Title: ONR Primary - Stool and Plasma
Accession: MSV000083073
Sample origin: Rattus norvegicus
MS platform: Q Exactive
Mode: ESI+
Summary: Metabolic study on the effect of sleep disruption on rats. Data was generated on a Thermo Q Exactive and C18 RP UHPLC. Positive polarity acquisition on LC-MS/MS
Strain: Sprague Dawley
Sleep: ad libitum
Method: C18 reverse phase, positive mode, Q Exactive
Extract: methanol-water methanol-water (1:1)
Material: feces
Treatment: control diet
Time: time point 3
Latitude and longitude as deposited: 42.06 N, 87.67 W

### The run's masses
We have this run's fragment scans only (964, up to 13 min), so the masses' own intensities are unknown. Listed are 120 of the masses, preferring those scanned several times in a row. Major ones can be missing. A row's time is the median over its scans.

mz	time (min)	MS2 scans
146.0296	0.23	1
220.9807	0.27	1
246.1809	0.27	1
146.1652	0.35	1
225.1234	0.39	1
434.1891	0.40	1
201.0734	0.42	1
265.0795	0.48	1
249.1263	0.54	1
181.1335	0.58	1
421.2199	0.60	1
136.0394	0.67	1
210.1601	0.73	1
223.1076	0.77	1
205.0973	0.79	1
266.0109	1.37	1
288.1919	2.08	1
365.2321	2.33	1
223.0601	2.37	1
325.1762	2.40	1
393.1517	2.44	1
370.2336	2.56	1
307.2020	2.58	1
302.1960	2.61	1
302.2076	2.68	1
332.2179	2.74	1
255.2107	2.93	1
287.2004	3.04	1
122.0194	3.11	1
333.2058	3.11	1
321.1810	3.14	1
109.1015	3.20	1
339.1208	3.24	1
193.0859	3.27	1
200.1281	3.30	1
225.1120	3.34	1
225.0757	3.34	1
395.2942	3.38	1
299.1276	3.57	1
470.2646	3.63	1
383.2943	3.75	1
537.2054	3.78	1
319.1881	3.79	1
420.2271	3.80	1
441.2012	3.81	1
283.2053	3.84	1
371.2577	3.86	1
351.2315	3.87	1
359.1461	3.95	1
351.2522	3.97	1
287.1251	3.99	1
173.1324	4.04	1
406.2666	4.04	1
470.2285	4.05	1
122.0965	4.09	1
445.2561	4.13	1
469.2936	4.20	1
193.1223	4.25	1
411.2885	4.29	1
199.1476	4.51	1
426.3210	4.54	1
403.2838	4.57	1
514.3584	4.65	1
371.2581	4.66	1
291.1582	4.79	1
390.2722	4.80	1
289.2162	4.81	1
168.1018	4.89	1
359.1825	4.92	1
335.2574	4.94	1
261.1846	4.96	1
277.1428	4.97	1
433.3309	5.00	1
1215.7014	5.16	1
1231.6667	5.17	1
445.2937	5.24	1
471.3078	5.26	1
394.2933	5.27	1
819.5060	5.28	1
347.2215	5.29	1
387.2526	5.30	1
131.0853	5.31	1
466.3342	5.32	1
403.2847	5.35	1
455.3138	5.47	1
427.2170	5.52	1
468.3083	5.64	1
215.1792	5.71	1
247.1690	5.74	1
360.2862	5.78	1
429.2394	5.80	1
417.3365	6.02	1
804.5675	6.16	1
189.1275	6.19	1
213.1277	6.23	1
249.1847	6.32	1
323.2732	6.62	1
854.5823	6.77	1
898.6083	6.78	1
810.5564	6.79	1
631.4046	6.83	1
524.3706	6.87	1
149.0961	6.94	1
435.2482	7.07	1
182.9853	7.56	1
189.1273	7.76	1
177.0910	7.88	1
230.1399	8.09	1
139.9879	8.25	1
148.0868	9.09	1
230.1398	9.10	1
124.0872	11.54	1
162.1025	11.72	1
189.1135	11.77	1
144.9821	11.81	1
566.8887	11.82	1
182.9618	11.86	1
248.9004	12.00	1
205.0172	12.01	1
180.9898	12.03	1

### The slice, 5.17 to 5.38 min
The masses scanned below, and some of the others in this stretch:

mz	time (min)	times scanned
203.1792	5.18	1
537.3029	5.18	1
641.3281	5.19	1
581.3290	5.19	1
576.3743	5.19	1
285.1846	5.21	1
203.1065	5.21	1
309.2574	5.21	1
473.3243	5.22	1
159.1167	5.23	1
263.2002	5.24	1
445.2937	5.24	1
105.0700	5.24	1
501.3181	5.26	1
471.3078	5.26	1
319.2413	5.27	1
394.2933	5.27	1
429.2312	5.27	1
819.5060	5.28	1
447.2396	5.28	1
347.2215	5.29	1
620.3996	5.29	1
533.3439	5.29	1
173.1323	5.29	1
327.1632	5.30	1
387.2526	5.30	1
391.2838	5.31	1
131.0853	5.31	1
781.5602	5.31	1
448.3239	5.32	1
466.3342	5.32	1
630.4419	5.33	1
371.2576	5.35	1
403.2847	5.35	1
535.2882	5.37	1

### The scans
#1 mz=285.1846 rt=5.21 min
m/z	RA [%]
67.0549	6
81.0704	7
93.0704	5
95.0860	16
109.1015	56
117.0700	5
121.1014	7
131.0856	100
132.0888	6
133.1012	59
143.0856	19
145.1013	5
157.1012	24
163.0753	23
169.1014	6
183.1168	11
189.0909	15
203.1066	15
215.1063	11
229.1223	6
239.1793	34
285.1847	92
The ion is C19H25O2+.
Peaks: 285.1847 C19H25O2+ (precursor) | 239.1793 C18H23+ (loss of CH2O2) | 229.1223 C15H17O2+ (loss of C4H8) | 215.1063 C14H15O2+ (loss of C5H10) | 203.1066 C13H15O2+ (loss of C6H10) | 189.0909 C12H13O2+ (loss of C7H12) | 183.1168 C14H15+ (loss of C5H10O2) | 169.1014 C13H13+ (loss of C6H12O2) | 163.0753 C10H11O2+ (loss of C9H14) | 157.1012 C12H13+ (loss of C7H12O2) | 145.1013 C11H13+ (loss of C8H12O2) | 143.0856 C11H11+ (loss of C8H14O2) | 133.1012 C10H13+ (loss of C9H12O2) | 131.0856 C10H11+ (loss of C9H14O2) | 121.1014 C9H13+ (loss of C10H12O2) | 117.0700 C9H9+ (loss of C10H16O2) | 109.1015 C8H13+ (loss of C11H12O2) | 95.0860 C7H11+ (loss of C12H14O2) | 93.0704 C7H9+ (loss of C12H16O2) | 81.0704 C6H9+ | 67.0549 C5H7+

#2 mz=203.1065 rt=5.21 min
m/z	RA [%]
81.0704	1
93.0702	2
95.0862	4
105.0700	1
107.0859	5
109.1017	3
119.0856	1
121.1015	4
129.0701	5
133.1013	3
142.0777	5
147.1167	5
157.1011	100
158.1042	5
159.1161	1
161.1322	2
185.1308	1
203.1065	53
The ion is C13H15O2+.
Peaks: 203.1065 C13H15O2+ (precursor) | 157.1011 C12H13+ (loss of CH2O2) | 147.1167 C11H15+ (loss of C2O2) | 129.0701 C10H9+ (loss of C3H6O2) | 107.0859 C8H11+ (loss of C5H4O2)

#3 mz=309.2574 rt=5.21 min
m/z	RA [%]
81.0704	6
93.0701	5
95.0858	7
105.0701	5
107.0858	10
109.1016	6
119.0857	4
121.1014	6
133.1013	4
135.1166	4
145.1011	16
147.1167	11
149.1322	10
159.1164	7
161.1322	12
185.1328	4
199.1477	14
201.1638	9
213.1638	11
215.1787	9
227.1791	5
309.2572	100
The ion is C23H33+. Another ion of the same compound would help confirm this.
Peaks: 309.2572 C23H33+ (precursor) | 227.1791 C17H23+ (loss of C6H10) | 213.1638 C16H21+ (loss of C7H12) | 201.1638 C15H21+ (loss of C8H12) | 199.1477 C15H19+ (loss of C8H14) | 185.1328 C14H17+ (loss of C9H16) | 161.1322 C12H17+ (loss of C11H16) | 159.1164 C12H15+ (loss of C11H18) | 149.1322 C11H17+ (loss of C12H16) | 147.1167 C11H15+ (loss of C12H18) | 145.1011 C11H13+ (loss of C12H20) | 135.1166 C10H15+ (loss of C13H18) | 133.1013 C10H13+ (loss of C13H20) | 121.1014 C9H13+ (loss of C14H20) | 119.0857 C9H11+ (loss of C14H22) | 109.1016 C8H13+ | 107.0858 C8H11+ | 105.0701 C8H9+ | 95.0858 C7H11+ | 93.0701 C7H9+ | 81.0704 C6H9+

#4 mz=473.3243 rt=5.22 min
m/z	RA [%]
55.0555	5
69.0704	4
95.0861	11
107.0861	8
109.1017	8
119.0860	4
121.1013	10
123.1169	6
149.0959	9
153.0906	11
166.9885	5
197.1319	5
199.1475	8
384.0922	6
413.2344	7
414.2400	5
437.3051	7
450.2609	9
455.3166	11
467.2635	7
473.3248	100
Ion formula probably C29H45O5+. A better scan would help confirm this.
Peaks: 473.3248 C29H45O5+ (precursor) | 455.3166 C29H43O4+ (loss of H2O) | 437.3051 C29H41O3+ (loss of 2 H2O) | 199.1475 C15H19+ | 197.1319 C15H17+ | 153.0906 C9H13O2+ | 149.0959 C10H13O+ | 123.1169 C9H15+ | 121.1013 C9H13+ | 119.0860 C9H11+ | 109.1017 C8H13+ | 107.0861 C8H11+ | 95.0861 C7H11+ | 69.0704 C5H9+
Structure candidates for C29H44O5 [M+H]+, most likely first: CC(=O)OC1OC=C2CCC3C4(C)CCC5C(C)(C)CCCC5(C)C4CC(OC(C)=O)C3(C)C21: 0.12 | none of these: 0.88

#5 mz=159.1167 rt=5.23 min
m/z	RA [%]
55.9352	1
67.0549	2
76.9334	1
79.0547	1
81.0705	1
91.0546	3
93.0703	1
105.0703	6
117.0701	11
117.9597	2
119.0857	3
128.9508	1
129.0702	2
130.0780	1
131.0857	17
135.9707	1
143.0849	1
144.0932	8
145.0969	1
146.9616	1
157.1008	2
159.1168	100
The ion is C12H15+.
Peaks: 159.1168 C12H15+ (precursor) | 144.0932 C11H12+• | 143.0849 C11H11+ (loss of CH4) | 131.0857 C10H11+ (loss of C2H4) | 129.0702 C10H9+ (loss of C2H6) | 119.0857 C9H11+ (loss of C3H4) | 117.0701 C9H9+ (loss of C3H6) | 105.0703 C8H9+ (loss of C4H6) | 93.0703 C7H9+ (loss of C5H6) | 91.0546 C7H7+ (loss of C5H8) | 81.0705 C6H9+ (loss of C6H6) | 79.0547 C6H7+ (loss of C6H8) | 67.0549 C5H7+ (loss of C7H8)

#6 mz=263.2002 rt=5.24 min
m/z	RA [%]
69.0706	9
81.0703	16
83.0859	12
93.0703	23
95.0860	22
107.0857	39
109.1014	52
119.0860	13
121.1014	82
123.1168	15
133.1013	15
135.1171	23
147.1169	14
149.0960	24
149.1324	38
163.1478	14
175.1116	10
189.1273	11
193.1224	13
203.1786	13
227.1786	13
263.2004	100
The ion is C17H27O2+.
Peaks: 263.2004 C17H27O2+ (precursor) | 193.1224 C12H17O2+ (loss of C5H10) | 189.1273 C13H17O+ (loss of C4H10O) | 175.1116 C12H15O+ (loss of C5H12O) | 163.1478 C12H19+ (loss of C5H8O2) | 149.1324 C11H17+ (loss of C6H10O2) | 149.0960 C10H13O+ (loss of C7H14O) | 147.1169 C11H15+ (loss of C6H12O2) | 135.1171 C10H15+ (loss of C7H12O2) | 133.1013 C10H13+ (loss of C7H14O2) | 123.1168 C9H15+ (loss of C8H12O2) | 121.1014 C9H13+ (loss of C8H14O2) | 119.0860 C9H11+ (loss of C8H16O2) | 109.1014 C8H13+ (loss of C9H14O2) | 107.0857 C8H11+ (loss of C9H16O2) | 95.0860 C7H11+ (loss of C10H16O2) | 93.0703 C7H9+ (loss of C10H18O2) | 83.0859 C6H11+ (loss of C11H16O2) | 81.0703 C6H9+ (loss of C11H18O2) | 69.0706 C5H9+ (loss of C12H18O2)

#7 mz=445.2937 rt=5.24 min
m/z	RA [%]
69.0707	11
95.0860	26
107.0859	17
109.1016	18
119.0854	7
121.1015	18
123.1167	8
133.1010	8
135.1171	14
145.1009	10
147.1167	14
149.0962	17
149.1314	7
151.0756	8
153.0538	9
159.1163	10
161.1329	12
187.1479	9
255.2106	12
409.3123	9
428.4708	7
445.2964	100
Ion formula probably C27H41O5+. A better scan would help confirm this.
Peaks: 445.2964 C27H41O5+ (precursor) | 255.2106 C19H27+ (loss of C8H14O5) | 187.1479 C14H19+ | 161.1329 C12H17+ | 159.1163 C12H15+ | 151.0756 C9H11O2+ | 149.0962 C10H13O+ | 147.1167 C11H15+ | 145.1009 C11H13+ | 135.1171 C10H15+ | 133.1010 C10H13+ | 123.1167 C9H15+ | 121.1015 C9H13+ | 119.0854 C9H11+ | 109.1016 C8H13+ | 107.0859 C8H11+ | 95.0860 C7H11+ | 69.0707 C5H9+

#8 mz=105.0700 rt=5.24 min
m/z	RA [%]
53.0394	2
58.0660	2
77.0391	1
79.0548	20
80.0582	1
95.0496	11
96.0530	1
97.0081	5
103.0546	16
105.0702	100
The ion is C8H9+.

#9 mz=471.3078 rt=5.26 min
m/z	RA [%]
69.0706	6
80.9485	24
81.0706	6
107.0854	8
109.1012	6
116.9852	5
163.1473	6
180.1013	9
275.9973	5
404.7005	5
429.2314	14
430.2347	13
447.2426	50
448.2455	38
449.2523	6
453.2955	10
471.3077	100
The ion is C27H44NaO5+. A better scan would help confirm this.

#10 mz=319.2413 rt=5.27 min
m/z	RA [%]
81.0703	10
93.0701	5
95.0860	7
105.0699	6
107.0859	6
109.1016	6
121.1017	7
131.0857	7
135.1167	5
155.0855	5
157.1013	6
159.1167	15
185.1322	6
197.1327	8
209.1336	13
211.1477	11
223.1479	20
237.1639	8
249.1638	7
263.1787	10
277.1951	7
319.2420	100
Ion formula probably C24H31+.
Peaks: 319.2420 C24H31+ (precursor) | 277.1951 C21H25+ (loss of C3H6) | 249.1638 C19H21+ (loss of C5H10) | 237.1639 C18H21+ (loss of C6H10) | 223.1479 C17H19+ (loss of C7H12) | 211.1477 C16H19+ (loss of C8H12) | 209.1336 C16H17+ (loss of C8H14) | 197.1327 C15H17+ (loss of C9H14) | 185.1322 C14H17+ (loss of C10H14) | 159.1167 C12H15+ (loss of C12H16) | 157.1013 C12H13+ (loss of C12H18) | 155.0855 C12H11+ (loss of C12H20) | 135.1167 C10H15+ (loss of C14H16) | 131.0857 C10H11+ (loss of C14H20) | 121.1017 C9H13+ (loss of C15H18) | 109.1016 C8H13+ | 107.0859 C8H11+ | 105.0699 C8H9+ | 95.0860 C7H11+ | 93.0701 C7H9+ | 81.0703 C6H9+

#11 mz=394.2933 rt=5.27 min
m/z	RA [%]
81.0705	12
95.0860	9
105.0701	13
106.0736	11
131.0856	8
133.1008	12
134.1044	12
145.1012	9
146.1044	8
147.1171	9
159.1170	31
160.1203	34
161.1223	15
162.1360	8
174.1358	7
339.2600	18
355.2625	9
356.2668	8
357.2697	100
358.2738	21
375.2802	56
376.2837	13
Small ions: 159.1170 C12H15+, 147.1171 C11H15+, 145.1012 C11H13+, 133.1008 C10H13+, 131.0856 C10H11+, 105.0701 C8H9+, 95.0860 C7H11+, 81.0705 C6H9+.

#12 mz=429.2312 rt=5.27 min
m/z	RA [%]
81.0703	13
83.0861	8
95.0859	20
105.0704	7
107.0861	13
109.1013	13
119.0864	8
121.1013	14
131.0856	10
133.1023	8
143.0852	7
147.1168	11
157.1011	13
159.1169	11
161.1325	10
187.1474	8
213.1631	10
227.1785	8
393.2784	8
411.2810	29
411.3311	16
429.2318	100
Small ions: 161.1325 C12H17+, 159.1169 C12H15+, 157.1011 C12H13+, 147.1168 C11H15+, 143.0852 C11H11+, 131.0856 C10H11+, 121.1013 C9H13+, 109.1013 C8H13+, 107.0861 C8H11+, 105.0704 C8H9+, 95.0859 C7H11+, 83.0861 C6H11+, 81.0703 C6H9+.

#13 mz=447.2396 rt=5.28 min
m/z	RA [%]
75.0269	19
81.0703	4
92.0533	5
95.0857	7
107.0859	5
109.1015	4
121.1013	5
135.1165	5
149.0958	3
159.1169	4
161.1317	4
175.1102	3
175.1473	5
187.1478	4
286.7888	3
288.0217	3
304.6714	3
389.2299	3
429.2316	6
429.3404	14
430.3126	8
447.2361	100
Small ions: 159.1169 C12H15+, 135.1165 C10H15+, 121.1013 C9H13+, 109.1015 C8H13+, 107.0859 C8H11+, 95.0857 C7H11+, 81.0703 C6H9+.

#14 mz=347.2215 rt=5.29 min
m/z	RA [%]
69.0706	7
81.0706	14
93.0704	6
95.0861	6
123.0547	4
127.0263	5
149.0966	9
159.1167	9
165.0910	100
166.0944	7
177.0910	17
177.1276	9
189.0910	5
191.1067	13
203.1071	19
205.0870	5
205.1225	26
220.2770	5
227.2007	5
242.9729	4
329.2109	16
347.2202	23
The ion is C21H31O4+.
Peaks: 347.2202 C21H31O4+ (precursor) | 329.2109 C21H29O3+ (loss of H2O) | 227.2007 C14H27O2+ (loss of C7H4O2) | 205.1225 C13H17O2+ (loss of C8H14O2) | 205.0870 C12H13O3+ (loss of C9H18O) | 203.1071 C13H15O2+ (loss of C8H16O2) | 191.1067 C12H15O2+ (loss of C9H16O2) | 189.0910 C12H13O2+ (loss of C9H18O2) | 177.1276 C12H17O+ (loss of C9H14O3) | 177.0910 C11H13O2+ (loss of C10H18O2) | 165.0910 C10H13O2+ (loss of C11H18O2) | 159.1167 C12H15+ (loss of C9H16O4) | 149.0966 C10H13O+ (loss of C11H18O3) | 95.0861 C7H11+ | 93.0704 C7H9+ | 81.0706 C6H9+ | 69.0706 C5H9+

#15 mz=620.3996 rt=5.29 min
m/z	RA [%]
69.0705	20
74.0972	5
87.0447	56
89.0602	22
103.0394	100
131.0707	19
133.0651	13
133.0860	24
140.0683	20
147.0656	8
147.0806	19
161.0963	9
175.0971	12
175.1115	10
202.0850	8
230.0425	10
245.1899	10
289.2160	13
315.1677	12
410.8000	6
Ion C31H58NO11+, likely [M+NH4]+ of C31H54O11; structure open.
Peaks: 315.1677 C15H25NO6+• | 289.2160 C19H29O2+ | 245.1899 C17H25O+ | 175.1115 C12H15O+ | 175.0971 C8H15O4+ | 161.0963 C11H13O+ | 147.0806 C10H11O+ | 147.0656 C6H11O4+ | 133.0860 C6H13O3+ | 133.0651 C9H9O+ | 131.0707 C6H11O3+ | 103.0394 C4H7O3+ | 89.0602 C4H9O2+ | 87.0447 C4H7O2+ | 69.0705 C5H9+
Structure candidates for C31H54O11 [M+NH4]+, most likely first: O=C(O)COCCOCCOCCOCCOCCOCCOCCOc1ccc(CCCCCCCCCO)cc1 (in silico): 0.15 | none of these: 0.85

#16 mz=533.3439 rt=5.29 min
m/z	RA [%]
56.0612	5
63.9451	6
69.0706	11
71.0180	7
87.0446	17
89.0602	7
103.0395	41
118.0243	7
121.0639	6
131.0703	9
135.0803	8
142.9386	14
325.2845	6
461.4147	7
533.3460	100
Small ions: 135.0803 C9H11O+, 131.0703 C6H11O3+, 103.0395 C4H7O3+, 89.0602 C4H9O2+, 87.0446 C4H7O2+, 69.0706 C5H9+.

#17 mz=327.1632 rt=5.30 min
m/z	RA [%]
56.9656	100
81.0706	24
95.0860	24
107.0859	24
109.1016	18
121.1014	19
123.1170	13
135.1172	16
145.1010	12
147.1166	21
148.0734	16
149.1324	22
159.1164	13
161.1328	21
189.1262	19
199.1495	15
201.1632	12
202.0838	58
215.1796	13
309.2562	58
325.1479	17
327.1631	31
Small ions: 161.1328 C12H17+, 149.1324 C11H17+, 147.1166 C11H15+, 145.1010 C11H13+, 135.1172 C10H15+, 123.1170 C9H15+, 121.1014 C9H13+, 109.1016 C8H13+, 107.0859 C8H11+, 95.0860 C7H11+, 81.0706 C6H9+.

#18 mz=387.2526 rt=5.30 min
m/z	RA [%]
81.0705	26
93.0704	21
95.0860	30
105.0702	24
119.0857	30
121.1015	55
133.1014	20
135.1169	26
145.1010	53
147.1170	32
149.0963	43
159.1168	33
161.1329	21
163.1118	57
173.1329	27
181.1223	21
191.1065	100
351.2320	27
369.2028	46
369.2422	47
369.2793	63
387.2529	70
The ion is C24H35O4+. Likely class: Steroids and steroid derivatives.
Peaks: 387.2529 C24H35O4+ (precursor) | 369.2422 C24H33O3+ (loss of H2O) | 351.2320 C24H31O2+ (loss of 2 H2O) | 191.1065 C12H15O2+ (loss of C12H20O2) | 181.1223 C11H17O2+ | 173.1329 C13H17+ | 163.1118 C11H15O+ | 161.1329 C12H17+ | 159.1168 C12H15+ | 149.0963 C10H13O+ | 147.1170 C11H15+ | 145.1010 C11H13+ | 135.1169 C10H15+ | 133.1014 C10H13+ | 121.1015 C9H13+ | 119.0857 C9H11+ | 105.0702 C8H9+ | 95.0860 C7H11+ | 93.0704 C7H9+ | 81.0705 C6H9+

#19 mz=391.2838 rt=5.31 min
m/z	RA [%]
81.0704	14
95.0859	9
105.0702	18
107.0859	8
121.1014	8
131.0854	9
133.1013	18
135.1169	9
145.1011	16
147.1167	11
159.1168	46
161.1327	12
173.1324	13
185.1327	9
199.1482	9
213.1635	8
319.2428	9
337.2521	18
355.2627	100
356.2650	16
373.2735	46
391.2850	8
Ion C24H39O4+, likely [M+H]+ of C24H38O4; structure open.
Peaks: 391.2850 C24H39O4+ (precursor) | 373.2735 C24H37O3+ (loss of H2O) | 355.2627 C24H35O2+ (loss of 2 H2O) | 337.2521 C24H33O+ (loss of 3 H2O) | 319.2428 C24H31+ | 213.1635 C16H21+ (loss of C8H18O4) | 199.1482 C15H19+ (loss of C9H20O4) | 185.1327 C14H17+ | 173.1324 C13H17+ | 161.1327 C12H17+ | 159.1168 C12H15+ | 147.1167 C11H15+ | 145.1011 C11H13+ | 135.1169 C10H15+ | 133.1013 C10H13+ | 131.0854 C10H11+ | 121.1014 C9H13+ | 107.0859 C8H11+ | 105.0702 C8H9+ | 95.0859 C7H11+ | 81.0704 C6H9+
Structure candidates for C24H38O4 [M+H]+, most likely first: CC(CCC(=O)O)C1CCC2C3CC(=O)C4CC(O)CCC4(C)C3CCC12C: 0.09 | 3beta,7beta-Dihydroxychol-5-en-24-oic Acid, CC(CCC(=O)O)C1CCC2C3C(O)C=C4CC(O)CCC4(C)C3CCC12C: 0.05 | none of these: 0.86

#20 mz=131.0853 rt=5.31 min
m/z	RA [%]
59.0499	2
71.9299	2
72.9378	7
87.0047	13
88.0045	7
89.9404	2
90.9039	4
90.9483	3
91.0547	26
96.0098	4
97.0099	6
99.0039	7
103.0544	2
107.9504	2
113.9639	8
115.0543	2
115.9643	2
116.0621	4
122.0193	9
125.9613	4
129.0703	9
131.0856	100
The ion is C10H11+.

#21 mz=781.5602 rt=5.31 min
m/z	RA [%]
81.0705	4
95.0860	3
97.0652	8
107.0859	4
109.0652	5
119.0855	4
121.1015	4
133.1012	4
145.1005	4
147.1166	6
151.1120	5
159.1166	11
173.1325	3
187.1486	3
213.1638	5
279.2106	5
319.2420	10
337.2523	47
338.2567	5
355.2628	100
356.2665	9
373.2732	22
Appears at about the same time as scan 19, and the two masses fit one molecule, C24H38O4, as [M+H]+ there and [2M+H]+ here. The ion is then C48H77O8+.
Peaks: 373.2732 C24H37O3+ | 355.2628 C24H35O2+ | 337.2523 C24H33O+ | 319.2420 C24H31+ | 279.2106 C21H27+ | 213.1638 C16H21+ | 159.1166 C12H15+ | 151.1120 C10H15O+ | 147.1166 C11H15+ | 145.1005 C11H13+ | 121.1015 C9H13+ | 109.0652 C7H9O+ | 97.0652 C6H9O+

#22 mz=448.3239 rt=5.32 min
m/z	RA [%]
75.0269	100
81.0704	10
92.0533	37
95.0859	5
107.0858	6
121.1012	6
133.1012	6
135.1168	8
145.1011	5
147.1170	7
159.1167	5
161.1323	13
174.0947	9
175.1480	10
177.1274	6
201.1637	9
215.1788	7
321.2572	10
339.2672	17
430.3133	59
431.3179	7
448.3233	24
Level 3: related to the [M+H-H2O]+ ion of Met-CDCA, CSCCC(NC(=O)CCC(C)C1CCC2C3C(O)CC4CC(O)CCC4(C)C3CCC12C)C(=O)O, with -C2H2O2 (-58.0055 Da). Ion formula C27H46NO2S+. The link is tentative.
Peaks: 448.3233 C27H46NO2S+ (precursor) | 430.3133 C27H44NOS+ (loss of H2O) | 321.2572 C24H33+ | 215.1788 C16H23+ | 201.1637 C15H21+ | 177.1274 C12H17O+ | 175.1480 C13H19+ | 174.0947 C8H16NOS+ | 161.1323 C12H17+ | 159.1167 C12H15+ | 147.1170 C11H15+ | 145.1011 C11H13+ | 135.1168 C10H15+ | 133.1012 C10H13+ | 121.1012 C9H13+ | 107.0858 C8H11+ | 95.0859 C7H11+ | 92.0533 C3H10NS+ | 81.0704 C6H9+ | 75.0269 C3H7S+

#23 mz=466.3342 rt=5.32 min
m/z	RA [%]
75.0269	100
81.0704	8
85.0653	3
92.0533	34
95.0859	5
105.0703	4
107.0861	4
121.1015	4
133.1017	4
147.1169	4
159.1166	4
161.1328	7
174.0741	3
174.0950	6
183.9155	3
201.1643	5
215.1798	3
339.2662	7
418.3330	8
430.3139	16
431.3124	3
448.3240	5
[M+H]+ of C27H47NO3S; a weak lead is CSCCNC(=O)CCC(C)C1CCC2C3CCC4CC(O)CCC4(C)C3CC(O)C12C or something close to it.
Peaks: 448.3240 C27H46NO2S+ (loss of H2O) | 430.3139 C27H44NOS+ (loss of 2 H2O) | 418.3330 C26H44NO3+ (loss of CH4S) | 201.1643 C15H21+ | 174.0950 C8H16NOS+ | 161.1328 C12H17+ | 147.1169 C11H15+ | 95.0859 C7H11+ | 92.0533 C3H10NS+ | 81.0704 C6H9+ | 75.0269 C3H7S+
Structure candidates for C27H47NO3S [M+H]+, most likely first: CSCCNC(=O)CCC(C)C1CCC2C3CCC4CC(O)CCC4(C)C3CC(O)C12C: 0.32 | CSCCNC(=O)CCC(C)C1CCC2C3C(O)CC4CC(O)CCC4(C)C3CCC12C: 0.19 | none of these: 0.49

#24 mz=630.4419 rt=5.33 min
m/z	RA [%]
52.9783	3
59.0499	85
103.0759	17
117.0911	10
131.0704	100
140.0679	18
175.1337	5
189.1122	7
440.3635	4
Ion C30H64NO12+, likely [M+NH4]+ of C30H60O12; structure open.
Peaks: 189.1122 C9H17O4+ | 175.1337 C9H19O3+ | 131.0704 C6H11O3+ | 117.0911 C6H13O2+ | 103.0759 C5H11O2+ | 59.0499 C3H7O+
Structure candidates for C30H60O12 [M+NH4]+, most likely first: CC(O)COC(C)COC(C)COC(C)COC(C)COC(C)COC(C)COC(C)COC(C)COC(C)C(=O)O (in silico): 0.11 | CC(O)COC(C)COC(C)COC(C)COC(C)COC(C)COC(C)COC(C)COC(C)COCCC(=O)O: 0.04 | none of these: 0.85

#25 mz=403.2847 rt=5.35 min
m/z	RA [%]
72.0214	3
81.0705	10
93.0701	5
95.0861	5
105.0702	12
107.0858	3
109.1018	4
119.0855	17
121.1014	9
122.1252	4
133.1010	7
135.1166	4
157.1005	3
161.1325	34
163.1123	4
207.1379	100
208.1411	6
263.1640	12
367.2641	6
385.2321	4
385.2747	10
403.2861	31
Ion formula probably C25H39O4+. Another ion of the same compound would help confirm this.
Peaks: 403.2861 C25H39O4+ (precursor) | 385.2747 C25H37O3+ (loss of H2O) | 367.2641 C25H35O2+ (loss of 2 H2O) | 263.1640 C16H23O3+ (loss of C9H16O) | 207.1379 C13H19O2+ (loss of C12H20O2) | 163.1123 C11H15O+ | 161.1325 C12H17+ | 133.1010 C10H13+ | 121.1014 C9H13+ | 119.0855 C9H11+ | 105.0702 C8H9+ | 95.0861 C7H11+ | 93.0701 C7H9+ | 81.0705 C6H9+

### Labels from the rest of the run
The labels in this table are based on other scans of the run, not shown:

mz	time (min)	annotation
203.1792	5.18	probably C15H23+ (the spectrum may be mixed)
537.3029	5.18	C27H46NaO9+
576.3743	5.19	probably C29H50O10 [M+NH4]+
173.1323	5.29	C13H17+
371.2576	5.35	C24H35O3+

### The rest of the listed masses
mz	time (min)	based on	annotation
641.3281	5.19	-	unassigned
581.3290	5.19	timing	probably [M+Na]+ of the molecule that gives 576.3743 (C29H50O10)
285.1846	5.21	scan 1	C19H25O2+
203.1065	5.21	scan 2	C13H15O2+
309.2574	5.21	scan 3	probably C23H33+
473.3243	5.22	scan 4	tentatively C29H45O5+
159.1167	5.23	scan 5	C12H15+
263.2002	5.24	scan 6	C17H27O2+
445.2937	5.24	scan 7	tentatively C27H41O5+
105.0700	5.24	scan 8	probably C8H9+
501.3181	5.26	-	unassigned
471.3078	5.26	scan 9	probably C27H44NaO5+
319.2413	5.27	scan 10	tentatively C24H31+
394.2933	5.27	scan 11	unassigned
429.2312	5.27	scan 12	unassigned
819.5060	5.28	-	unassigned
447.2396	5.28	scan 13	unassigned
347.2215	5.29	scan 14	C21H31O4+
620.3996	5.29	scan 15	probably C31H54O11 [M+NH4]+
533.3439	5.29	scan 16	unassigned
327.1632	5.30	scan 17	unassigned
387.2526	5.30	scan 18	C24H35O4+
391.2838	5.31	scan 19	probably C24H38O4 [M+H]+
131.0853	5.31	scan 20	probably C10H11+
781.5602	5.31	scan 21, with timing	probably [2M+H]+ of the molecule that gives 391.2838 (C24H38O4)
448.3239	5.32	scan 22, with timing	probably [M+H-H2O]+ of the molecule that gives 466.3342 (C27H47NO3S)
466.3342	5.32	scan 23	tentatively CSCCNC(=O)CCC(C)C1CCC2C3CCC4CC(O)CCC4(C)C3CC(O)C12C or an isomer, C27H47NO3S [M+H]+
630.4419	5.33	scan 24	probably C30H60O12 [M+NH4]+
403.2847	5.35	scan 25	tentatively C25H39O4+
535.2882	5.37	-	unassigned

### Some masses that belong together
- At 5.19 min, 2 masses probably come from one molecule, C29H50O10: 576.3743 [M+NH4]+ and 581.3290 [M+Na]+.
- At 5.31 min, 2 masses probably come from one molecule, C24H38O4: 391.2838 [M+H]+ and 781.5602 [2M+H]+.
- At 5.32 min, 2 masses probably come from one molecule, tentatively CSCCNC(=O)CCC(C)C1CCC2C3CCC4CC(O)CCC4(C)C3CC(O)C12C or an isomer (C27H47NO3S): 466.3342 [M+H]+ and 448.3239 [M+H-H2O]+.